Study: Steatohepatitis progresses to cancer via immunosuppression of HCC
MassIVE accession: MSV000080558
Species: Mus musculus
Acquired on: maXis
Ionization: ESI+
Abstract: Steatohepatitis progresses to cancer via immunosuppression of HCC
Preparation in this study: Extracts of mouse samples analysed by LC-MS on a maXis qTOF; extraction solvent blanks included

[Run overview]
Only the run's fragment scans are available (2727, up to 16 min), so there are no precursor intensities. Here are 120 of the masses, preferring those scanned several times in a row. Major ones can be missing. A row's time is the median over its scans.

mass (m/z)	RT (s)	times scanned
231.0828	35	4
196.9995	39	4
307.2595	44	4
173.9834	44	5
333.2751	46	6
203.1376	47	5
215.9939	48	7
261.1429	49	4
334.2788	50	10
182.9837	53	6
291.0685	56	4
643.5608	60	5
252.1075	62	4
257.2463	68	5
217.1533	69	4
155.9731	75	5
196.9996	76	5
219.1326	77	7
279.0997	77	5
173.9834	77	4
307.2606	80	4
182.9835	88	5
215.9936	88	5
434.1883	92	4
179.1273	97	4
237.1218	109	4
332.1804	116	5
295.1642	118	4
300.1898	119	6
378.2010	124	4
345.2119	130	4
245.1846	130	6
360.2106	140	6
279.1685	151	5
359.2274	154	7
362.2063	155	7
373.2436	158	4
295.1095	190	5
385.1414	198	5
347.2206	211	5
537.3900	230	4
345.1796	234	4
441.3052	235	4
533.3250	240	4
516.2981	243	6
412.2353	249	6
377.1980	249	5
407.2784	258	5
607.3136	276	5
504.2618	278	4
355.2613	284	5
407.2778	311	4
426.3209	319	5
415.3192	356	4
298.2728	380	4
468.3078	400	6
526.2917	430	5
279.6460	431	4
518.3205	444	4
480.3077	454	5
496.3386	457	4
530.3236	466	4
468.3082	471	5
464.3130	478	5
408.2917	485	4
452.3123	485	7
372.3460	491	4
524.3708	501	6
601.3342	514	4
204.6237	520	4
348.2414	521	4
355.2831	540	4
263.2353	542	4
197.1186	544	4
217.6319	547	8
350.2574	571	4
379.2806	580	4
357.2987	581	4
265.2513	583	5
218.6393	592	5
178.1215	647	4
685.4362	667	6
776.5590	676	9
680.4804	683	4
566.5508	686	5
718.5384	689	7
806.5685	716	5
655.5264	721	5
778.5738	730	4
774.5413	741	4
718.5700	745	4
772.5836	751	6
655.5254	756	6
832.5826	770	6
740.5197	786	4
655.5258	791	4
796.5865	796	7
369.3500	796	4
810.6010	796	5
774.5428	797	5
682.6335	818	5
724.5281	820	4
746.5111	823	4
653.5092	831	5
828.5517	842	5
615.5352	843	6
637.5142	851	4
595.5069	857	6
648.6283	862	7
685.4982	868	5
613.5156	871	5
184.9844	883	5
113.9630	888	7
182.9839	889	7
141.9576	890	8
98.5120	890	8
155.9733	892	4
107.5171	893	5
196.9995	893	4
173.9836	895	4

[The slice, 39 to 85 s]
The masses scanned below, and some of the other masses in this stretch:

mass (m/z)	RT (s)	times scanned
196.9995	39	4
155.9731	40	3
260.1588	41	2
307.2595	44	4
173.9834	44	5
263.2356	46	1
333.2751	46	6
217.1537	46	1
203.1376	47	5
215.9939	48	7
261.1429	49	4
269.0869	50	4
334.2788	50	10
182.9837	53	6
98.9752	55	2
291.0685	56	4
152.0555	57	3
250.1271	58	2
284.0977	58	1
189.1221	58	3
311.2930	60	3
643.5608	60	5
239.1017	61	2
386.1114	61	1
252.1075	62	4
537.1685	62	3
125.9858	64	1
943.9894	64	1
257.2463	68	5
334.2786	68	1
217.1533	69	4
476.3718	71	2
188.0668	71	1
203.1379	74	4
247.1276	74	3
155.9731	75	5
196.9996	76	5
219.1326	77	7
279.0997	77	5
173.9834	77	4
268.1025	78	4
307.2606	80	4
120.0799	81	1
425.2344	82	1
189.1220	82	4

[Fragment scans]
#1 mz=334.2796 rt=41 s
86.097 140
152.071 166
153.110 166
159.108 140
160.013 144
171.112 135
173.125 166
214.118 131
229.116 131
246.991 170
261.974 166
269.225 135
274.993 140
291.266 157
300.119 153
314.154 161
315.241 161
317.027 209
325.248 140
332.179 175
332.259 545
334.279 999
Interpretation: Low-mass fragments fit 86.097 C5H12N+. Formula: undetermined. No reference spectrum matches.

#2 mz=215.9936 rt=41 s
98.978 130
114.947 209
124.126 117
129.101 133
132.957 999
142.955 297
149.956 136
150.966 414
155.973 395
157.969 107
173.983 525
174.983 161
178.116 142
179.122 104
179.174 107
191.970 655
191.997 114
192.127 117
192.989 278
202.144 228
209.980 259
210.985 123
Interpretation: Likely inorganic or metal-containing ion. A better scan would help confirm this.

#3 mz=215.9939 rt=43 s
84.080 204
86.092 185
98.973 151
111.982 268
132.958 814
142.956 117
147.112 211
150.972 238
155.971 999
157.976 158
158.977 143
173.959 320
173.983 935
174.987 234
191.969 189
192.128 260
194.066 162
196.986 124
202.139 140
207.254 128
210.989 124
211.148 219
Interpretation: Likely inorganic or metal-containing ion. A better scan would help confirm this.

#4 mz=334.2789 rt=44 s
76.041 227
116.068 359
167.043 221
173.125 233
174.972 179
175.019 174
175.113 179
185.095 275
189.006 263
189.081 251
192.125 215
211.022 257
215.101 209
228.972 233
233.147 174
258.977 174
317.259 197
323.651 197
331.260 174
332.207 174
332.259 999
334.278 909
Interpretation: Formula: undetermined. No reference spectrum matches.

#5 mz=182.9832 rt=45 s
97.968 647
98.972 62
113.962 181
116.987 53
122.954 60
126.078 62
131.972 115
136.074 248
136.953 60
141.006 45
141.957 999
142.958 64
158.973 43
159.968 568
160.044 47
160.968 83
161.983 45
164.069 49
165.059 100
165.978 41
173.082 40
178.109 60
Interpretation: Likely inorganic or metal-containing ion.

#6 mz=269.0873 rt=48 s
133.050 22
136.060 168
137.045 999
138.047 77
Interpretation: [M+H]+ of C10H12N4O5: Inosine, O=c1nc[nH]c2c1ncn2C1OC(CO)C(O)C1O.
Peak formulas, by exact mass:
  m/z 136.060 C4H10NO4+
  m/z 137.045 C5H5N4O+ (piece *n1cnc2c(=O)nc[nH]c21)
Chance of each structure for C10H12N4O5 [M+H]+:
  0.91 Inosine, O=c1nc[nH]c2c1ncn2C1OC(CO)C(O)C1O
  0.09 something else

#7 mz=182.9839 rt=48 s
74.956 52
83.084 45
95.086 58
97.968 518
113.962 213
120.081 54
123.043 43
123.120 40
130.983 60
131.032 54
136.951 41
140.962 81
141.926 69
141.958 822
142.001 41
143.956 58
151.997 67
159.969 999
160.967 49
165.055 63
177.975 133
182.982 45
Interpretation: Likely inorganic or metal-containing ion.

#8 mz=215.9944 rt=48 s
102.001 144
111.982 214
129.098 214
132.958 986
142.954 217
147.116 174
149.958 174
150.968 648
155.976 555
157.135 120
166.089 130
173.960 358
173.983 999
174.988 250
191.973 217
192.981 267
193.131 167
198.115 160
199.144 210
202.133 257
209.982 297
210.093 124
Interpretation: Likely inorganic or metal-containing ion. A better scan would help confirm this.

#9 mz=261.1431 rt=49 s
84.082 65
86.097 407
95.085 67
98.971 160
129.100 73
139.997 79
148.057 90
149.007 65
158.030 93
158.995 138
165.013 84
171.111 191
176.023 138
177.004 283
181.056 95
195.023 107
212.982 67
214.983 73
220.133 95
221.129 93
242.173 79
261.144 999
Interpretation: Composition C11H21N2O5+; not identified further. A better scan would help confirm this.

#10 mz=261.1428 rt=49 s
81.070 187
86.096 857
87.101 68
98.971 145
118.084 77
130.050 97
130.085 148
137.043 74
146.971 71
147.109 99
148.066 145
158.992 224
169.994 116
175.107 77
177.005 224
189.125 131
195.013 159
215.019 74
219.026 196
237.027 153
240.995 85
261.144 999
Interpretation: Ion formula probably C11H21N2O5+. A better scan would help confirm this.

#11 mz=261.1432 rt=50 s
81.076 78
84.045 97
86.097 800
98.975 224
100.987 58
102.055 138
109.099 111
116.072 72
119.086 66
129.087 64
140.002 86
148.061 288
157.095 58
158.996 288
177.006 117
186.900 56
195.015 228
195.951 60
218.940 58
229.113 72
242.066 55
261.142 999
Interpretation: Likely formula C11H20N2O5 ([M+H]+, ion C11H21N2O5+).

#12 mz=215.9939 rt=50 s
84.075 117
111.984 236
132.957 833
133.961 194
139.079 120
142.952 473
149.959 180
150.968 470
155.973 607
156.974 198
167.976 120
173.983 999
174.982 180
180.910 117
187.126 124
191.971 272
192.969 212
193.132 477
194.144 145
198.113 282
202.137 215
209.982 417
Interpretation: Likely inorganic or metal-containing ion. A better scan would help confirm this.

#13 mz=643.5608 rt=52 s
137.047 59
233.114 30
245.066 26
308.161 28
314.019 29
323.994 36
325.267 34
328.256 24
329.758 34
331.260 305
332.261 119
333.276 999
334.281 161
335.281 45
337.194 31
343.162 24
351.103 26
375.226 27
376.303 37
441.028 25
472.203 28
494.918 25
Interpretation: Ion formula probably C40H76NaO4+.

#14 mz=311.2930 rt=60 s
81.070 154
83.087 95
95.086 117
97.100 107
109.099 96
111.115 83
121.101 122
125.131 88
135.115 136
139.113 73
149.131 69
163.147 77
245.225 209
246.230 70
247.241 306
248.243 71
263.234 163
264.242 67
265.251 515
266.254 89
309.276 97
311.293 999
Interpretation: Tentative: FA 18:1 ethyl ester (C20H38O2, [M+H]+).
Peak formulas, by exact mass:
  m/z 81.070 C6H9+
  m/z 95.086 C7H11+
  m/z 97.100 C7H13+
  m/z 109.099 C8H13+
  m/z 111.115 C8H15+
  m/z 121.101 C9H13+
  m/z 125.131 C9H17+
  m/z 135.115 C10H15+
  m/z 149.131 C11H17+
  m/z 163.147 C12H19+
  m/z 247.241 C18H31+
  m/z 265.251 C18H33O+ (loss of C2H6O)
  m/z 311.293 C20H39O2+ (precursor)

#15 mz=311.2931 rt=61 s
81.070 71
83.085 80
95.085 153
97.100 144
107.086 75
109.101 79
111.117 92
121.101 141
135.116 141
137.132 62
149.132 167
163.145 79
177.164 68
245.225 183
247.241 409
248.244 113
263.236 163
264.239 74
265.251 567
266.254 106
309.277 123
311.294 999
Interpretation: [M+H]+ of C20H38O2. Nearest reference: FA 18:1 ethyl ester; the fit is partial.
Peak formulas, by exact mass:
  m/z 81.070 C6H9+
  m/z 83.085 C6H11+
  m/z 95.085 C7H11+
  m/z 97.100 C7H13+
  m/z 107.086 C8H11+
  m/z 109.101 C8H13+
  m/z 111.117 C8H15+
  m/z 121.101 C9H13+
  m/z 135.116 C10H15+
  m/z 137.132 C10H17+
  m/z 149.132 C11H17+
  m/z 247.241 C18H31+
  m/z 265.251 C18H33O+ (loss of C2H6O)
  m/z 311.294 C20H39O2+ (precursor)

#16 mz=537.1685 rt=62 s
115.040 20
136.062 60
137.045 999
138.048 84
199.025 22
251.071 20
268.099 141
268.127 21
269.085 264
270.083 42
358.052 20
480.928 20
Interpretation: Composition C20H25N8O10+; not identified further.
Peak formulas, by exact mass:
  m/z 136.062 C5H6N5+

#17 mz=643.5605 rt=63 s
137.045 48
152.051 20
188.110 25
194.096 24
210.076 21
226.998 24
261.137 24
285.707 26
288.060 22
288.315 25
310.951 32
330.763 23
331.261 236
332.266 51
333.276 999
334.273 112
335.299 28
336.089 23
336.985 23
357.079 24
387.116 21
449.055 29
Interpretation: Ion formula probably C40H76NaO4+.

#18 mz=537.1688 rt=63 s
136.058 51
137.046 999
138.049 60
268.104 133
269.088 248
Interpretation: Composition C20H25N8O10+; not identified further.
Peak formulas, by exact mass:
  m/z 137.046 C5H5N4O+

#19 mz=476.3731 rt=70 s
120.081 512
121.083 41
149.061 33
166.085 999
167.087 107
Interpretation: Composition C29H50NO4+; not identified further. Class: Carboxylic acids and derivatives.
Peak formulas, by exact mass:
  m/z 120.081 C8H10N+
  m/z 166.085 C9H12NO2+

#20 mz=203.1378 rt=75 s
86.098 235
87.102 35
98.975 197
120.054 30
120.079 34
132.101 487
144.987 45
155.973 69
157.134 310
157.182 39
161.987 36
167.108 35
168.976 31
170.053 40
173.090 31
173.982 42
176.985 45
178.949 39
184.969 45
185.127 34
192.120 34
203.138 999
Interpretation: Likely formula C9H18N2O3 ([M+H]+, ion C9H19N2O3+). Class: Carboxylic acids and derivatives.
Peak formulas, by exact mass:
  m/z 120.079 C8H10N+
  m/z 132.101 C6H14NO2+ (loss of C3H5NO)
  m/z 157.134 C8H17N2O+ (loss of CH2O2)
  m/z 173.090 C7H13N2O3+ (loss of C2H6)
  m/z 185.127 C9H17N2O2+ (loss of H2O)
  m/z 203.138 C9H19N2O3+ (precursor)
Chance of each structure for C9H18N2O3 [M+H]+:
  0.33 Ala-Ile, CCC(C)C(NC(=O)C(C)N)C(=O)O
  0.23 Ala-Leu, CC(C)CC(NC(=O)C(C)N)C(=O)O
  0.44 something else

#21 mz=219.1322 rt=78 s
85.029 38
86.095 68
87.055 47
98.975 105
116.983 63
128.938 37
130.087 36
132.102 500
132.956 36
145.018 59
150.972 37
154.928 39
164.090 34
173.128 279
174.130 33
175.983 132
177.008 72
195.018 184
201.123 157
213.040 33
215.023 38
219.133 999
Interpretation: Likely formula C9H18N2O4 ([M+H]+, ion C9H19N2O4+).
Peak formulas, by exact mass:
  m/z 85.029 C4H5O2+
  m/z 86.095 C5H12N+
  m/z 87.055 C3H7N2O+
  m/z 132.102 C6H14NO2+ (loss of C3H5NO2)
  m/z 164.090 C6H14NO4+ (loss of C3H5N)
  m/z 173.128 C8H17N2O2+ (loss of CH2O2)
  m/z 201.123 C9H17N2O3+ (loss of H2O)
  m/z 219.133 C9H19N2O4+ (precursor)
Chance of each structure for C9H18N2O4 [M+H]+:
  0.33 Serylleucine, CC(C)CC(NC(=O)C(N)CO)C(=O)O
  0.09 Ser-Ile, CCC(C)C(NC(=O)C(N)CO)C(=O)O
  0.58 something else

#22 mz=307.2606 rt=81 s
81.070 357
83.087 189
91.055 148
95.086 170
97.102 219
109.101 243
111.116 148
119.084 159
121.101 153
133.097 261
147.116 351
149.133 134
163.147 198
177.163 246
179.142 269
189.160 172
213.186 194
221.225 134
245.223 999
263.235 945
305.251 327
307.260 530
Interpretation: Composition C20H35O2+; not identified further. Class: Fatty Acyls.
Peak formulas, by exact mass:
  m/z 81.070 C6H9+
  m/z 91.055 C7H7+
  m/z 95.086 C7H11+
  m/z 109.101 C8H13+
  m/z 111.116 C8H15+
  m/z 119.084 C9H11+
  m/z 121.101 C9H13+
  m/z 147.116 C11H15+
  m/z 149.133 C11H17+
  m/z 163.147 C12H19+
  m/z 177.163 C13H21+
  m/z 179.142 C12H19O+
  m/z 213.186 C13H25O2+ (loss of C7H10)
  m/z 221.225 C16H29+ (loss of C4H6O2)
  m/z 245.223 C18H29+ (loss of C2H6O2)
  m/z 263.235 C18H31O+ (loss of C2H4O)
  m/z 307.260 C20H35O2+ (precursor)

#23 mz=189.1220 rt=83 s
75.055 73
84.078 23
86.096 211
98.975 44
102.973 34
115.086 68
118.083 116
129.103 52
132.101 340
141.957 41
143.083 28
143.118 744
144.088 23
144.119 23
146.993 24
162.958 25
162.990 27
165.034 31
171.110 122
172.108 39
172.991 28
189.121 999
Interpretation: Likely formula C8H16N2O3 ([M+H]+, ion C8H17N2O3+). Class: Carboxylic acids and derivatives.
Peak formulas, by exact mass:
  m/z 75.055 C2H7N2O+
  m/z 86.096 C5H12N+
  m/z 115.086 C5H11N2O+ (loss of C3H6O2)
  m/z 129.103 C6H13N2O+ (loss of C2H4O2)
  m/z 132.101 C6H14NO2+ (loss of C2H3NO)
  m/z 143.118 C7H15N2O+ (loss of CH2O2)
  m/z 189.121 C8H17N2O3+ (precursor)
Chance of each structure for C8H16N2O3 [M+H]+:
  0.17 Gly-Ile, CCC(C)C(NC(=O)CN)C(=O)O
  0.83 something else

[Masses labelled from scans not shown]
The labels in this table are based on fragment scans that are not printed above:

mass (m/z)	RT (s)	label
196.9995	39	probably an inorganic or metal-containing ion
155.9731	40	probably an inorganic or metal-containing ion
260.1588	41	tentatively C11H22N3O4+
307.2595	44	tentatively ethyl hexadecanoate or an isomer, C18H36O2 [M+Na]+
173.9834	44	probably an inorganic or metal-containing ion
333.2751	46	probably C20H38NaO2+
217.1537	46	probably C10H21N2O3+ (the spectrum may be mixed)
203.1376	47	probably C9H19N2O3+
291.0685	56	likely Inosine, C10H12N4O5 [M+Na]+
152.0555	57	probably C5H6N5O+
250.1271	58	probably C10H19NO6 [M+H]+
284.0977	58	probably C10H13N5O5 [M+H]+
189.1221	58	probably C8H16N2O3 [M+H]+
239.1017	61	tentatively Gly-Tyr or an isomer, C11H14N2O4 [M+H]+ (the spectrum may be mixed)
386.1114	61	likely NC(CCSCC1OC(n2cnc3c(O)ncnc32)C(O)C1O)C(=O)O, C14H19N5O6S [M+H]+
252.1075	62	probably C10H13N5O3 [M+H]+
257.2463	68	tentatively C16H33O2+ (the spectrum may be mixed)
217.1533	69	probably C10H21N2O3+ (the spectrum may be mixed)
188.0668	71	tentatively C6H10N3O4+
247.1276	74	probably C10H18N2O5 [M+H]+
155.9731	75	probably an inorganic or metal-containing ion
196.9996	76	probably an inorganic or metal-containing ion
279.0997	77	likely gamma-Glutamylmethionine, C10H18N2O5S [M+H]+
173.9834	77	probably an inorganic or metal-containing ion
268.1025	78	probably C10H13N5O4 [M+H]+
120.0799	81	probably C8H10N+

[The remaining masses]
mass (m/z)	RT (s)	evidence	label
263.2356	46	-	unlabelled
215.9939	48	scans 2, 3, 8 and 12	probably an inorganic or metal-containing ion
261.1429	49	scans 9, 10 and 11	probably C11H20N2O5 [M+H]+
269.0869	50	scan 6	Inosine, C10H12N4O5 [M+H]+
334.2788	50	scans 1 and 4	unlabelled
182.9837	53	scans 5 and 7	probably an inorganic or metal-containing ion
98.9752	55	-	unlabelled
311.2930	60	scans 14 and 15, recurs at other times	tentatively FA 18:1 ethyl ester or an isomer, C20H38O2 [M+H]+ (perhaps background, or a peak's tail)
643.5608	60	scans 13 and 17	tentatively C40H76NaO4+
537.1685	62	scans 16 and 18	C20H25N8O10+
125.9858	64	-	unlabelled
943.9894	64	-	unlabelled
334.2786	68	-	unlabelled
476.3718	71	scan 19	C29H50NO4+
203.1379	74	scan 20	probably C9H18N2O3 [M+H]+
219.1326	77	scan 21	probably C9H18N2O4 [M+H]+
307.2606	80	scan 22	C20H35O2+
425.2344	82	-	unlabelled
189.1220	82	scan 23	probably C8H16N2O3 [M+H]+